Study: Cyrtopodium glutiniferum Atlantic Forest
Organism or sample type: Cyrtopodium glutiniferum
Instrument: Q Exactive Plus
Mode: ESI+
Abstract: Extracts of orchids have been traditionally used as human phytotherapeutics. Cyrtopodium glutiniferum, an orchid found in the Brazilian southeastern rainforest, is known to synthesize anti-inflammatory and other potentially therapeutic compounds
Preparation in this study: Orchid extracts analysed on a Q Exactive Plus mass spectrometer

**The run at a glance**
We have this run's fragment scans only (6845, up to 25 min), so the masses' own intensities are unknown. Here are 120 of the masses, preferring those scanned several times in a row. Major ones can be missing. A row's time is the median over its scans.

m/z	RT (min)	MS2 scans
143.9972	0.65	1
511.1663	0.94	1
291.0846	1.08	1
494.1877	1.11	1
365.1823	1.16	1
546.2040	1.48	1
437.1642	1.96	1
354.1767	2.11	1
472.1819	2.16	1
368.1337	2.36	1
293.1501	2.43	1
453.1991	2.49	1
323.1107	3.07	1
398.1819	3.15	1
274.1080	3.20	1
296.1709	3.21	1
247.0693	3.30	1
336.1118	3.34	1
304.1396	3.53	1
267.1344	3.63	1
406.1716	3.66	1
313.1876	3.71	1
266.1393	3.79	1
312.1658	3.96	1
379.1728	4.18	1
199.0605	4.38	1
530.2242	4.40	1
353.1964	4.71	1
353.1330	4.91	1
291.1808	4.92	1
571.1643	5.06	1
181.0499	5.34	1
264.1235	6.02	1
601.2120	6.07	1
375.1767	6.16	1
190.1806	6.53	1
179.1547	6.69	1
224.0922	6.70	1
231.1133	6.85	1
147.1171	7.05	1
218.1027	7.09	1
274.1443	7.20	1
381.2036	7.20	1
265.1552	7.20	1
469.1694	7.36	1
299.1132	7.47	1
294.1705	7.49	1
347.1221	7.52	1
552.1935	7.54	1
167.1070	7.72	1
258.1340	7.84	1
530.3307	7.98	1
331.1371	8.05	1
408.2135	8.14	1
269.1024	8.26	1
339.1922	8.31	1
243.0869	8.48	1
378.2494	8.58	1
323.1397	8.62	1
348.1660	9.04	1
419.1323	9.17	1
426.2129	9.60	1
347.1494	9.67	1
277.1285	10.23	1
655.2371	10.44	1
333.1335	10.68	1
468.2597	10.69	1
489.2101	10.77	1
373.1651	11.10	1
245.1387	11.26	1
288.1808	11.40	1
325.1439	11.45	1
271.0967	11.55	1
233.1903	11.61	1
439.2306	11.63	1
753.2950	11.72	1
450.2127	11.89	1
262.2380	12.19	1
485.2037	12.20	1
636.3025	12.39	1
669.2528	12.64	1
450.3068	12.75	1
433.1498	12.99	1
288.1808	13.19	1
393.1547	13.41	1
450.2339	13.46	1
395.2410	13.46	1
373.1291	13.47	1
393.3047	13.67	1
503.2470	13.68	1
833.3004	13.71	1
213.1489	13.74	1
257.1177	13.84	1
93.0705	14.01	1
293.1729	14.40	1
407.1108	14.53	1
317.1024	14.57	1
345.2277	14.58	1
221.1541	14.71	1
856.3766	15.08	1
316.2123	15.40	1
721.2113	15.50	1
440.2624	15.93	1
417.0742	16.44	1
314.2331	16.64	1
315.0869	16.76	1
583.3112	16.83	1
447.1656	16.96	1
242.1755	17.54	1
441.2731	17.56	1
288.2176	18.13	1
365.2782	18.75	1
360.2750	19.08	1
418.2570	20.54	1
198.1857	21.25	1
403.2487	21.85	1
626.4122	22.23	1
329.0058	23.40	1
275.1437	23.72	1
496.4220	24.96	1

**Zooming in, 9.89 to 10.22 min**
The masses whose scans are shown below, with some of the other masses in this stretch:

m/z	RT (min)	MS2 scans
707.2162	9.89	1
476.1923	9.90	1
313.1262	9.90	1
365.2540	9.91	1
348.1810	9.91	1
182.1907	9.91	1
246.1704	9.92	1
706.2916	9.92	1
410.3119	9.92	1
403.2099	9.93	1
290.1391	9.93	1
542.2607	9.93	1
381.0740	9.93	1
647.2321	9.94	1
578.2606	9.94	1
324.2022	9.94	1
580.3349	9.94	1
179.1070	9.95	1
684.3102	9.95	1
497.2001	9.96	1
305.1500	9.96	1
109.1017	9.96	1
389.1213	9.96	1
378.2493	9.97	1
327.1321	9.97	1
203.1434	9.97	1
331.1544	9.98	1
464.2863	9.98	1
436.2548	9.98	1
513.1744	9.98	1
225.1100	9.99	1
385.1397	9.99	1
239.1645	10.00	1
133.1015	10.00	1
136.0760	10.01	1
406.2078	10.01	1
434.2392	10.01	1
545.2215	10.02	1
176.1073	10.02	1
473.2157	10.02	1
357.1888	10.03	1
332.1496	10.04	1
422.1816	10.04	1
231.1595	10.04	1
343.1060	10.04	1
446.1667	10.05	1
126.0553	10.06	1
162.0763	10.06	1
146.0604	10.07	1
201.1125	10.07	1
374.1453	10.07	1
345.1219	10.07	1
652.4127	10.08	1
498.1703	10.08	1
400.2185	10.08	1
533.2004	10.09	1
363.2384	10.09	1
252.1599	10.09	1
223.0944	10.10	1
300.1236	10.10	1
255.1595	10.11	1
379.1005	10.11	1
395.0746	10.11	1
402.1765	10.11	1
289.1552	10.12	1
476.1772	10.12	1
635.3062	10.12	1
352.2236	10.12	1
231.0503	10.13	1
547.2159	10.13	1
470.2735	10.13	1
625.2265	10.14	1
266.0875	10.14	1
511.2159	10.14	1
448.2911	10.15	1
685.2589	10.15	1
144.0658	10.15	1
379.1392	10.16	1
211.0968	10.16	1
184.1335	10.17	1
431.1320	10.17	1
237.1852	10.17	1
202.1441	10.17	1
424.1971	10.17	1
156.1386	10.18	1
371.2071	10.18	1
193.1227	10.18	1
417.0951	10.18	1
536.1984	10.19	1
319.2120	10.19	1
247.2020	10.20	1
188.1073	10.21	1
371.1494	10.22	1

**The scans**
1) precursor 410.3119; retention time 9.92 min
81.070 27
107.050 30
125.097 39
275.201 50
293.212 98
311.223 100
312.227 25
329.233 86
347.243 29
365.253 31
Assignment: Small ions: 125.097 C8H13O+, 107.050 C7H7O+, 81.070 C6H9+. No formula scored well. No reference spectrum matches.

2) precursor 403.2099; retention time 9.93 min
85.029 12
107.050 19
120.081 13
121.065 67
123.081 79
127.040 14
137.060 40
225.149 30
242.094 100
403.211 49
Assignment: Small ions: 127.040 C6H7O3+, 123.081 C8H11O+, 121.065 C8H9O+, 120.081 C8H10N+, 107.050 C7H7O+, 85.029 C4H5O2+. No formula scored well. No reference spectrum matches.

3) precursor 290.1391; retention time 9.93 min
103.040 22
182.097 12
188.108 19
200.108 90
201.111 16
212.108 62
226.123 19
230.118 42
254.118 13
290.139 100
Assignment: The ion is C16H20NO4+.
Assigned peaks: 103.040 C4H7O3+; 182.097 C13H12N+; 188.108 C12H14NO+; 200.108 C13H14NO+ (C3H6O3 lost); 212.108 C14H14NO+ (C2H6O3 lost); 226.123 C15H16NO+ (CH2O2 + H2O lost); 230.118 C14H16NO2+ (C2H4O2 lost); 254.118 C16H16NO2+ (2 H2O lost); 290.139 precursor

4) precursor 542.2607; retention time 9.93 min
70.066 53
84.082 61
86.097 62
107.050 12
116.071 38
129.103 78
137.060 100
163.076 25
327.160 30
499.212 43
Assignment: The ion is C26H40NO11+.
Assigned peaks: 107.050 C7H7O+; 137.060 C8H9O2+; 163.076 C10H11O2+

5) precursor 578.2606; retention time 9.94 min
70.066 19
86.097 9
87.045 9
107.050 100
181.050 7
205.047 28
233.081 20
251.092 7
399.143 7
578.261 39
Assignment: Small ions: 107.050 C7H7O+, 87.045 C4H7O2+, 86.097 C5H12N+, 70.066 C4H8N+. No formula scored well. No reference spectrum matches.

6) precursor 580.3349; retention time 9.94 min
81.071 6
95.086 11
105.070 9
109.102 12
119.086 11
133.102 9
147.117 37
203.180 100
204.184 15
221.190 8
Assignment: Likely formula C27H46O12 ([M+NH4]+, ion C27H50NO12+).
Assigned peaks: 81.071 C6H9+; 95.086 C7H11+; 105.070 C8H9+; 109.102 C8H13+; 119.086 C9H11+; 133.102 C10H13+; 147.117 C11H15+; 203.180 C15H23+

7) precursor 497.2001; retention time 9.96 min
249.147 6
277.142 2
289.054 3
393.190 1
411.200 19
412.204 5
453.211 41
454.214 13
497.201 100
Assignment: Likely formula C22H34O11 ([M+Na]+, ion C22H34NaO11+).
Assigned peaks: 249.147 C13H22NaO3+; 277.142 C14H22NaO4+; 289.054 C9H14NaO9+; 411.200 C19H32NaO8+ (C3H2O3 lost); 453.211 C21H34NaO9+ (CO2 lost); 497.201 precursor

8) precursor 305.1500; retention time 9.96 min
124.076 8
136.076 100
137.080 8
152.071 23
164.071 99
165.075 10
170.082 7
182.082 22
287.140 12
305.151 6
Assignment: The ion is C16H21N2O4+.
Assigned peaks: 124.076 C7H10NO+; 136.076 C8H10NO+; 152.071 C8H10NO2+; 164.071 C9H10NO2+; 170.082 C8H12NO3+; 182.082 C9H12NO3+; 287.140 C16H19N2O3+ (H2O lost); 305.151 precursor

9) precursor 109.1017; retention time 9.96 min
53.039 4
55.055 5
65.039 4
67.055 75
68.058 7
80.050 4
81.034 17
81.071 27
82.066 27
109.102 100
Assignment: The ion is C8H13+.
Assigned peaks: 53.039 C4H5+ (C4H8 lost); 55.055 C4H7+ (C4H6 lost); 65.039 C5H5+ (C3H8 lost); 67.055 C5H7+ (C3H6 lost); 81.071 C6H9+ (C2H4 lost); 109.102 precursor

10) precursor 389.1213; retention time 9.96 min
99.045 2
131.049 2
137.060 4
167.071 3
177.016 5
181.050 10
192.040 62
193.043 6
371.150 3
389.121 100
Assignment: Likely formula C18H22O8 ([M+Na]+, ion C18H22NaO8+).
Assigned peaks: 137.060 C8H9O2+; 167.071 C9H11O3+; 177.016 C7H6NaO4+; 181.050 C9H9O4+; 192.040 C8H9NaO4+•; 389.121 precursor

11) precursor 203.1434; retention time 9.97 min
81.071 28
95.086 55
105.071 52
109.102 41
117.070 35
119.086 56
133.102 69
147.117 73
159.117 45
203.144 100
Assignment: The ion is C14H19O+.
Assigned peaks: 81.071 C6H9+; 95.086 C7H11+; 105.071 C8H9+ (C6H10O lost); 109.102 C8H13+ (C6H6O lost); 117.070 C9H9+ (C5H10O lost); 119.086 C9H11+ (C5H8O lost); 133.102 C10H13+ (C4H6O lost); 147.117 C11H15+ (C3H4O lost); 159.117 C12H15+ (C2H4O lost); 203.144 precursor

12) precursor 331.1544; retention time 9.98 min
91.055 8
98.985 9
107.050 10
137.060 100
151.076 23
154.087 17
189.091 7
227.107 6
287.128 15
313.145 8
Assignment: The ion is C19H23O5+.
Assigned peaks: 91.055 C7H7+; 107.050 C7H7O+; 137.060 C8H9O2+; 151.076 C9H11O2+; 189.091 C12H13O2+; 227.107 C15H15O2+; 287.128 C17H19O4+ (C2H4O lost); 313.145 C19H21O4+ (H2O lost)

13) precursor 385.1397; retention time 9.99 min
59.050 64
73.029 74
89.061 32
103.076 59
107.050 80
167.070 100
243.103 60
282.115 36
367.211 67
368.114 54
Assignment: Mass differences fit NH3 to 368.114. Small ions: 107.050 C7H7O+, 103.076 C5H11O2+, 89.061 C4H9O2+, 73.029 C3H5O2+. No formula scored well. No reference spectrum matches.

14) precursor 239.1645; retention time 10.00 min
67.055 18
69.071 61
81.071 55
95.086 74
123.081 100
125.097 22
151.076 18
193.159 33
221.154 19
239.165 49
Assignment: The ion is C14H23O3+.
Assigned peaks: 67.055 C5H7+; 69.071 C5H9+; 81.071 C6H9+; 95.086 C7H11+; 123.081 C8H11O+; 125.097 C8H13O+; 151.076 C9H11O2+ (C5H12O lost); 193.159 C13H21O+ (CH2O2 lost); 221.154 C14H21O2+ (H2O lost); 239.165 precursor

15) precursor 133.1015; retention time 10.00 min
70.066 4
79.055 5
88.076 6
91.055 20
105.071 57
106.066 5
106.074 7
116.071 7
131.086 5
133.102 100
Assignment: The ion is C10H13+. Likely class: Benzene and substituted derivatives.
Assigned peaks: 79.055 C6H7+ (C4H6 lost); 91.055 C7H7+ (C3H6 lost); 105.071 C8H9+ (C2H4 lost); 133.102 precursor

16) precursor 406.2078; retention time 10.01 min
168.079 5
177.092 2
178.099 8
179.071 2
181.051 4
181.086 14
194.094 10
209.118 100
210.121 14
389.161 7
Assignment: Likely formula C18H28O9 ([M+NH4]+, ion C18H32NO9+).
Assigned peaks: 181.086 C10H13O3+; 194.094 C11H14O3+•; 209.118 C12H17O3+

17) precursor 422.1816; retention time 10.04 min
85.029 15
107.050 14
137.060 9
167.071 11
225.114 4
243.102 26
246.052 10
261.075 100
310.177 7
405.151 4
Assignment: Likely formula C21H24O8 ([M+NH4]+, ion C21H28NO8+).

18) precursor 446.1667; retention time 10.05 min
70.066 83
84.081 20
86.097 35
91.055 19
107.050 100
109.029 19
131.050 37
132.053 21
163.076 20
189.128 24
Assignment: The ion is C19H28NO11+.
Assigned peaks: 91.055 C7H7+; 107.050 C7H7O+; 109.029 C6H5O2+; 131.050 C9H7O+; 163.076 C10H11O2+; 189.128 C13H17O+

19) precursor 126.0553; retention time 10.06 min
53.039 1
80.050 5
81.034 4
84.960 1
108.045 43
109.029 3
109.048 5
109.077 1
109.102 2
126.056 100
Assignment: The ion is C6H8NO2+.
Assigned peaks: 80.050 C5H6N+ (CH2O2 lost); 81.034 C5H5O+ (CH3NO lost); 108.045 C6H6NO+ (H2O lost); 109.029 C6H5O2+ (NH3 lost); 126.056 precursor

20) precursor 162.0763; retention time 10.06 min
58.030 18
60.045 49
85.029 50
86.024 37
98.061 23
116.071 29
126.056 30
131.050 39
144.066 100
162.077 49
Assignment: The ion is C6H12NO4+.
Assigned peaks: 58.030 C2H4NO+; 60.045 C2H6NO+; 85.029 C4H5O2+ (C2H7NO2 lost); 86.024 C3H4NO2+ (C3H8O2 lost); 98.061 C5H8NO+ (CH2O2 + H2O lost); 116.071 C5H10NO2+ (CH2O2 lost); 126.056 C6H8NO2+ (2 H2O lost); 144.066 C6H10NO3+ (H2O lost); 162.077 precursor
Structure candidates, most likely first: 2-amino-3,4,5,6-tetrahydroxyhexanal, NC(C=O)C(O)C(O)C(O)CO as [M+H-H2O]+: 11%; Glucosamine, NC1C(O)OC(CO)C(O)C1O as [M+H-H2O]+: 5%; 3-amino-2,3-dideoxy-scyllo-inosose, NC1CC(=O)C(O)C(O)C1O as [M+H]+: 3%; something else: 81%

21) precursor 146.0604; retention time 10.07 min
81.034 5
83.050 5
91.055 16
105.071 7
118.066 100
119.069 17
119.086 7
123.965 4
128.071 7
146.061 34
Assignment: The ion is C9H8NO+.
Assigned peaks: 81.034 C5H5O+ (C4H3N lost); 91.055 C7H7+ (C2HNO lost); 118.066 C8H8N+ (CO lost); 146.061 precursor

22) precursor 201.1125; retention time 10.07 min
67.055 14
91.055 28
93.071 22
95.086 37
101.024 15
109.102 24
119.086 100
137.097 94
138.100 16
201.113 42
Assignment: Level 3: related to the [M+H]+ ion of Azelaic acid, O=C(O)CCCCCCCC(=O)O, with +C (+12.0000 Da). (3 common, 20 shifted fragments) Likely C10H16O4, observed as [M+H]+. Treat the relationship as a lead only.
Assigned peaks: 67.055 C5H7+; 91.055 C7H7+; 93.071 C7H9+; 95.086 C7H11+; 109.102 C8H13+ (C2H4O4 lost); 119.086 C9H11+; 137.097 C9H13O+ (CH2O2 + H2O lost); 201.113 precursor

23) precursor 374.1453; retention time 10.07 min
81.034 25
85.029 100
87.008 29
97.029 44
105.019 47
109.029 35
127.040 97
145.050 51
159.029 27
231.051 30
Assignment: Likely formula C16H20O9 ([M+NH4]+, ion C16H24NO9+).
Assigned peaks: 81.034 C5H5O+; 85.029 C4H5O2+; 87.008 C3H3O3+; 97.029 C5H5O2+; 105.019 C3H5O4+; 109.029 C6H5O2+; 127.040 C6H7O3+; 145.050 C6H9O4+; 159.029 C6H7O5+; 231.051 C9H11O7+

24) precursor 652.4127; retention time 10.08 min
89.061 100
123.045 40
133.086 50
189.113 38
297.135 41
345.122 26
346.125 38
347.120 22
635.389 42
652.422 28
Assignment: [M+NH4]+ of C28H58O15, probably HO-PEG14-OH, OCCOCCOCCOCCOCCOCCOCCOCCOCCOCCOCCOCCOCCOCCO. Likely class: Organooxygen compounds.
Assigned peaks: 89.061 C4H9O2+; 123.045 C7H7O2+; 133.086 C6H13O3+; 189.113 C9H17O4+; 297.135 C15H21O6+; 347.120 C11H23O12+; 635.389 C28H59O15+ (NH3 lost); 652.422 precursor
Structure candidates for C28H58O15 [M+NH4]+, most likely first: HO-PEG14-OH, OCCOCCOCCOCCOCCOCCOCCOCCOCCOCCOCCOCCOCCOCCO: 83%; something else: 17%

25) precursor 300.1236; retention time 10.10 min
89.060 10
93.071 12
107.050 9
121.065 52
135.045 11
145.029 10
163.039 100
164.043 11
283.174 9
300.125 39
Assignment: C17H17NO4, [M+H]+: n-trans-caffeoyltyramine or an isomer (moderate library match). Oc1ccc(C=CC(=O)NCCc2ccc(O)cc2)cc1O. Belongs to Cinnamic acids and derivatives.
Assigned peaks: 93.071 C7H9+; 107.050 C7H7O+; 121.065 C8H9O+; 135.045 C8H7O2+; 145.029 C9H5O2+; 163.039 C9H7O3+; 300.125 precursor

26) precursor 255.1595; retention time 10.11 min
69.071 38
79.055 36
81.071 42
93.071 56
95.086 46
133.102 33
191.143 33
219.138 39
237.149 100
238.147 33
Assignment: The ion is C14H23O4+.
Assigned peaks: 69.071 C5H9+; 79.055 C6H7+; 81.071 C6H9+; 93.071 C7H9+; 95.086 C7H11+; 133.102 C10H13+; 191.143 C13H19O+ (CH2O2 + H2O lost); 237.149 C14H21O3+ (H2O lost)

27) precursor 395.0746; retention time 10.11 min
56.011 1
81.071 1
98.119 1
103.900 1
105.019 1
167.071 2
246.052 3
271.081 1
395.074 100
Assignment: Elutes with scan 23, and the two masses fit one molecule, C16H20O9, as [M+NH4]+ there and [M+K]+ here. So this ion is probably C16H20KO9+.
Assigned peaks: 81.071 C6H9+; 105.019 C3H5O4+; 167.071 C9H11O3+; 395.074 precursor

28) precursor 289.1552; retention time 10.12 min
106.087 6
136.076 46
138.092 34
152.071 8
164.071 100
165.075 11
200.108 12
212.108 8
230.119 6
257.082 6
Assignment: The ion is C16H21N2O3+.
Assigned peaks: 106.087 C4H12NO2+; 136.076 C8H10NO+; 138.092 C8H12NO+; 152.071 C8H10NO2+; 164.071 C9H10NO2+; 200.108 C13H14NO+ (C3H7NO2 lost); 212.108 C14H14NO+ (C2H7NO2 lost); 230.119 C14H16NO2+ (C2H5NO lost)

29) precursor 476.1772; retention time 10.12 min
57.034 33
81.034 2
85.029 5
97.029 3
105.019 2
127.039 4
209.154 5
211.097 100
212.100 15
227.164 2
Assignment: Likely formula C20H26O12 ([M+NH4]+, ion C20H30NO12+).
Assigned peaks: 57.034 C3H5O+; 85.029 C4H5O2+; 127.039 C6H7O3+; 209.154 C13H21O2+; 211.097 C11H15O4+
Structure candidates for C20H26O12 [M+NH4]+, most likely first: CCC(=O)c1cc(OC)c(OC2OC(COC(=O)CC(=O)O)C(O)C(O)C2O)c(OC)c1 (in silico): 16%; something else: 84%

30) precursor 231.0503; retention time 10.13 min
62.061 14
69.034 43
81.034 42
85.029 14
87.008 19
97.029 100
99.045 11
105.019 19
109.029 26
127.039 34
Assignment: The ion is C9H11O7+.
Assigned peaks: 69.034 C4H5O+; 81.034 C5H5O+; 85.029 C4H5O2+; 87.008 C3H3O3+; 97.029 C5H5O2+; 99.045 C5H7O2+; 105.019 C3H5O4+; 109.029 C6H5O2+; 127.039 C6H7O3+
Structure candidates, most likely first: O=C(O)CC(=O)OCC1OC(O)C(O)C(O)C1O as [M+H-2H2O]+: 12%; O=C(O)CC(=O)OC1C(O)C(O)OC(CO)C1O as [M+H-2H2O]+: 7%; O=C1CC(=O)OC2C(O)C(O)OC(CO1)C2O as [M+H-H2O]+: 5%; something else: 76%

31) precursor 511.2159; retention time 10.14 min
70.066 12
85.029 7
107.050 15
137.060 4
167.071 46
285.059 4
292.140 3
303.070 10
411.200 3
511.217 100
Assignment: Small ions: 137.060 C8H9O2+, 107.050 C7H7O+, 85.029 C4H5O2+, 70.066 C4H8N+. No formula scored well. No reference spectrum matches.

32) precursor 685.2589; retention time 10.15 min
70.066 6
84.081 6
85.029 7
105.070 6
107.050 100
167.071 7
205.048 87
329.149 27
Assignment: Small ions: 107.050 C7H7O+, 105.070 C8H9+, 84.081 C5H10N+, 70.066 C4H8N+. Candidate ion formulas, none certain: C27H46N2O16P+, score 0.09. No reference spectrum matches.

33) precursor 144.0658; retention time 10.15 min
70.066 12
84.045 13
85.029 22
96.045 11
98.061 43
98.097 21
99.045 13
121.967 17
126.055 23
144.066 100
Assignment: The ion is C6H10NO3+.
Assigned peaks: 70.066 C4H8N+ (C2H2O3 lost); 84.045 C4H6NO+ (C2H4O2 lost); 85.029 C4H5O2+ (C2H5NO lost); 96.045 C5H6NO+ (CH4O2 lost); 98.061 C5H8NO+ (CH2O2 lost); 99.045 C5H7O2+ (CH3NO lost); 126.055 C6H8NO2+ (H2O lost); 144.066 precursor

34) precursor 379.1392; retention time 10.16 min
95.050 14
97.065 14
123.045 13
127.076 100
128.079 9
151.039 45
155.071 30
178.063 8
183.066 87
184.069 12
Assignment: The ion is C19H23O8+.
Assigned peaks: 95.050 C6H7O+; 97.065 C6H9O+; 123.045 C7H7O2+; 127.076 C7H11O2+; 151.039 C8H7O3+; 155.071 C8H11O3+; 183.066 C9H11O4+

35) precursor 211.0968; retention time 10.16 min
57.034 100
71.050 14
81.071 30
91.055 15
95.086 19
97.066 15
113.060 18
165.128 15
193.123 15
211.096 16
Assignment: The ion is C11H15O4+.
Assigned peaks: 57.034 C3H5O+; 71.050 C4H7O+; 81.071 C6H9+; 91.055 C7H7+; 95.086 C7H11+; 97.066 C6H9O+; 113.060 C6H9O2+ (C5H6O2 lost); 211.096 precursor

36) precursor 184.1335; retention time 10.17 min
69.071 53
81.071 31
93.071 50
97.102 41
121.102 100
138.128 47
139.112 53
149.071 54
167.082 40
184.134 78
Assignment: The ion is C10H18NO2+.
Assigned peaks: 69.071 C5H9+; 81.071 C6H9+; 93.071 C7H9+ (C3H9NO2 lost); 97.102 C7H13+ (C3H5NO2 lost); 121.102 C9H13+ (CH5NO2 lost); 138.128 C9H16N+ (CH2O2 lost); 139.112 C9H15O+ (CH3NO lost); 184.134 precursor

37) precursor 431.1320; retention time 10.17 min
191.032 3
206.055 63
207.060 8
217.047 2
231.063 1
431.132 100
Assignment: Likely formula C20H24O9 ([M+Na]+, ion C20H24NaO9+).
Assigned peaks: 191.032 C8H8NaO4+; 206.055 C9H11NaO4+•; 431.132 precursor
Structure candidates for C20H24O9 [M+Na]+, most likely first: COc1cc(C(=O)C(CO)Oc2c(OC)cc(CO)cc2OC)cc(OC)c1O (in silico): 14%; something else: 86%

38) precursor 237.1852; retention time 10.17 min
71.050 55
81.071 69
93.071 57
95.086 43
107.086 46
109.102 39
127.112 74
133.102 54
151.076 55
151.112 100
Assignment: The ion is C15H25O2+.
Assigned peaks: 71.050 C4H7O+; 81.071 C6H9+; 93.071 C7H9+; 95.086 C7H11+; 107.086 C8H11+; 109.102 C8H13+; 127.112 C8H15O+; 133.102 C10H13+; 151.076 C9H11O2+ (C6H14 lost); 151.112 C10H15O+ (C5H10O lost)

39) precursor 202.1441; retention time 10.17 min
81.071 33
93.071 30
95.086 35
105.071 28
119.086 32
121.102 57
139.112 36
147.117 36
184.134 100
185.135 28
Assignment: The ion is C10H20NO3+.
Assigned peaks: 81.071 C6H9+; 93.071 C7H9+; 95.086 C7H11+; 105.071 C8H9+; 119.086 C9H11+; 121.102 C9H13+; 139.112 C9H15O+ (CH5NO2 lost); 184.134 C10H18NO2+ (H2O lost)

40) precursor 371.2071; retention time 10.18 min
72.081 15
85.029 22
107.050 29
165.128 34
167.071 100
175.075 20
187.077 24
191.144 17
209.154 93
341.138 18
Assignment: Likely formula C19H30O7 ([M+H]+, ion C19H31O7+).
Assigned peaks: 85.029 C4H5O2+; 107.050 C7H7O+; 165.128 C11H17O+; 167.071 C9H11O3+; 175.075 C11H11O2+; 187.077 C12H11O2+; 191.144 C13H19O+; 209.154 C13H21O2+

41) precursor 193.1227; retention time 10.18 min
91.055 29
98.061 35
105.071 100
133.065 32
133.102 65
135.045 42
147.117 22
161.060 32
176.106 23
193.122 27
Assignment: The ion is C12H17O2+.
Assigned peaks: 91.055 C7H7+; 105.071 C8H9+ (C4H8O2 lost); 133.065 C9H9O+ (C3H8O lost); 133.102 C10H13+ (C2H4O2 lost); 135.045 C8H7O2+ (C4H10 lost); 147.117 C11H15+ (CH2O2 lost); 193.122 precursor

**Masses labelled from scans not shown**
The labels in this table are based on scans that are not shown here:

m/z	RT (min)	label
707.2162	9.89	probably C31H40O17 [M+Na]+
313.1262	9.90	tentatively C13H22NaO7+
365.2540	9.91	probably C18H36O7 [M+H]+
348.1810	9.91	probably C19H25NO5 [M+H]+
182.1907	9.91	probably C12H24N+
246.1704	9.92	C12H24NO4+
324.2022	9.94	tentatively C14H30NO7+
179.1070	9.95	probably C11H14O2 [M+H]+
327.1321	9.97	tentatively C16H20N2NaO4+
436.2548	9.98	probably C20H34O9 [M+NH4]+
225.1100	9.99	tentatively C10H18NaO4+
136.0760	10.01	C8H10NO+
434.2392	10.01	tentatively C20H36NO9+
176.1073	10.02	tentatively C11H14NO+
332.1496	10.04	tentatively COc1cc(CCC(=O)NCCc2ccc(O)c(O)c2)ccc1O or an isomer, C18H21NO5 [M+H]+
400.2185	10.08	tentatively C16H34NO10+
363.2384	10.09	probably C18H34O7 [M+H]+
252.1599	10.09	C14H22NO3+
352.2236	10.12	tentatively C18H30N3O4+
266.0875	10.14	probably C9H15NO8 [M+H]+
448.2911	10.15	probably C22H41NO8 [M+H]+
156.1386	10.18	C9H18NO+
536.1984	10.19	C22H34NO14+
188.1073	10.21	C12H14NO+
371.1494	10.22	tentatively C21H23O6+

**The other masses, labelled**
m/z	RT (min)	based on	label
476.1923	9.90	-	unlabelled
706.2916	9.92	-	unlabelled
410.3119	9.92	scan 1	unlabelled
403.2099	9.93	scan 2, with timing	probably [M+K]+ of the molecule that gives 365.2540 (C18H36O7)
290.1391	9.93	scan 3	C16H20NO4+
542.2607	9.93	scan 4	C26H40NO11+
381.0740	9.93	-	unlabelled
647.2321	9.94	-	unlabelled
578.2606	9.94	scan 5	unlabelled
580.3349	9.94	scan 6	probably C27H46O12 [M+NH4]+
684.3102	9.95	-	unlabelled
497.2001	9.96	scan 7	probably C22H34O11 [M+Na]+
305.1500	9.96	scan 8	C16H21N2O4+
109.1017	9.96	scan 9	C8H13+
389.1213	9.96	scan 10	probably C18H22O8 [M+Na]+
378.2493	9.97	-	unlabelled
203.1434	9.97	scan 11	C14H19O+
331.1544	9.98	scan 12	C19H23O5+
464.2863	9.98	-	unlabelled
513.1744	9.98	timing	probably [M+K]+ of the molecule that gives 497.2001 (C22H34O11)
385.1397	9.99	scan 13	unlabelled
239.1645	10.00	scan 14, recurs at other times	C14H23O3+ (perhaps background, or a peak's tail)
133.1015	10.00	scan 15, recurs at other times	C10H13+ (perhaps background, or a peak's tail)
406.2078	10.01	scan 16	probably C18H28O9 [M+NH4]+
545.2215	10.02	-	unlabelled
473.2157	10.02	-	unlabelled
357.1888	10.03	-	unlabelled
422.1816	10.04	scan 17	probably C21H24O8 [M+NH4]+
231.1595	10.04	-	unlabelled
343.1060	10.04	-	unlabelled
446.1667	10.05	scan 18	C19H28NO11+
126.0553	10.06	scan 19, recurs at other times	C6H8NO2+ (perhaps background, or a peak's tail)
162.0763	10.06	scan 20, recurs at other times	C6H12NO4+ (perhaps background, or a peak's tail)
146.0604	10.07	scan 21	C9H8NO+
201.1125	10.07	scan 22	probably C10H16O4 [M+H]+
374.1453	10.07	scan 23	probably C16H20O9 [M+NH4]+
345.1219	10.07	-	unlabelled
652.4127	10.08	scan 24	likely HO-PEG14-OH, C28H58O15 [M+NH4]+, usually a lab contaminant
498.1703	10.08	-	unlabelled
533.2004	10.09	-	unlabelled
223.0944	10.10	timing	probably [M+Na]+ of the molecule that gives 201.1125 (C10H16O4)
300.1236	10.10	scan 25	tentatively n-trans-caffeoyltyramine or an isomer, C17H17NO4 [M+H]+
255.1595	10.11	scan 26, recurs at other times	C14H23O4+ (perhaps background, or a peak's tail)
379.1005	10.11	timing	probably [M+Na]+ of the molecule that gives 374.1453 (C16H20O9)
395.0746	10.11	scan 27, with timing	probably [M+K]+ of the molecule that gives 374.1453 (C16H20O9)
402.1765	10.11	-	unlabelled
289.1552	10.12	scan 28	C16H21N2O3+
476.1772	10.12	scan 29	probably C20H26O12 [M+NH4]+
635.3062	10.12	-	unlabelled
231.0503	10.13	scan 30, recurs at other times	C9H11O7+ (perhaps background, or a peak's tail)
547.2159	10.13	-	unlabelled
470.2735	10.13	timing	probably [M+Na]+ of the molecule that gives 448.2911 (C22H41NO8)
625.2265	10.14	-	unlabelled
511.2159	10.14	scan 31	unlabelled
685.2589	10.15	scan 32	unlabelled
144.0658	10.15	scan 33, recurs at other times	C6H10NO3+ (perhaps background, or a peak's tail)
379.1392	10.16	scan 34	C19H23O8+
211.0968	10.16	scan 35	C11H15O4+
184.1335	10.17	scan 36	C10H18NO2+
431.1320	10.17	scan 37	probably C20H24O9 [M+Na]+
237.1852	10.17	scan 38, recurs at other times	C15H25O2+ (perhaps background, or a peak's tail)
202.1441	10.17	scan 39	C10H20NO3+
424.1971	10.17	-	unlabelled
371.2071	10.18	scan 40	probably C19H30O7 [M+H]+
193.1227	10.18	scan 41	C12H17O2+
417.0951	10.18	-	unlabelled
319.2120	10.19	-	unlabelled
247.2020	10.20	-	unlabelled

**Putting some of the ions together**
- At 9.91 min, 2 masses probably come from one molecule, C18H36O7: 365.2540 [M+H]+ and 403.2099 [M+K]+.
- At 9.96 min, 2 masses probably come from one molecule, C22H34O11: 497.2001 [M+Na]+ and 513.1744 [M+K]+.
- At 10.07 min, 2 masses probably come from one molecule, C10H16O4: 201.1125 [M+H]+ and 223.0944 [M+Na]+.
- At 10.07 min, 3 masses probably come from one molecule, C16H20O9: 374.1453 [M+NH4]+, 379.1005 [M+Na]+ and 395.0746 [M+K]+.
- At 10.15 min, 2 masses probably come from one molecule, C22H41NO8: 448.2911 [M+H]+ and 470.2735 [M+Na]+.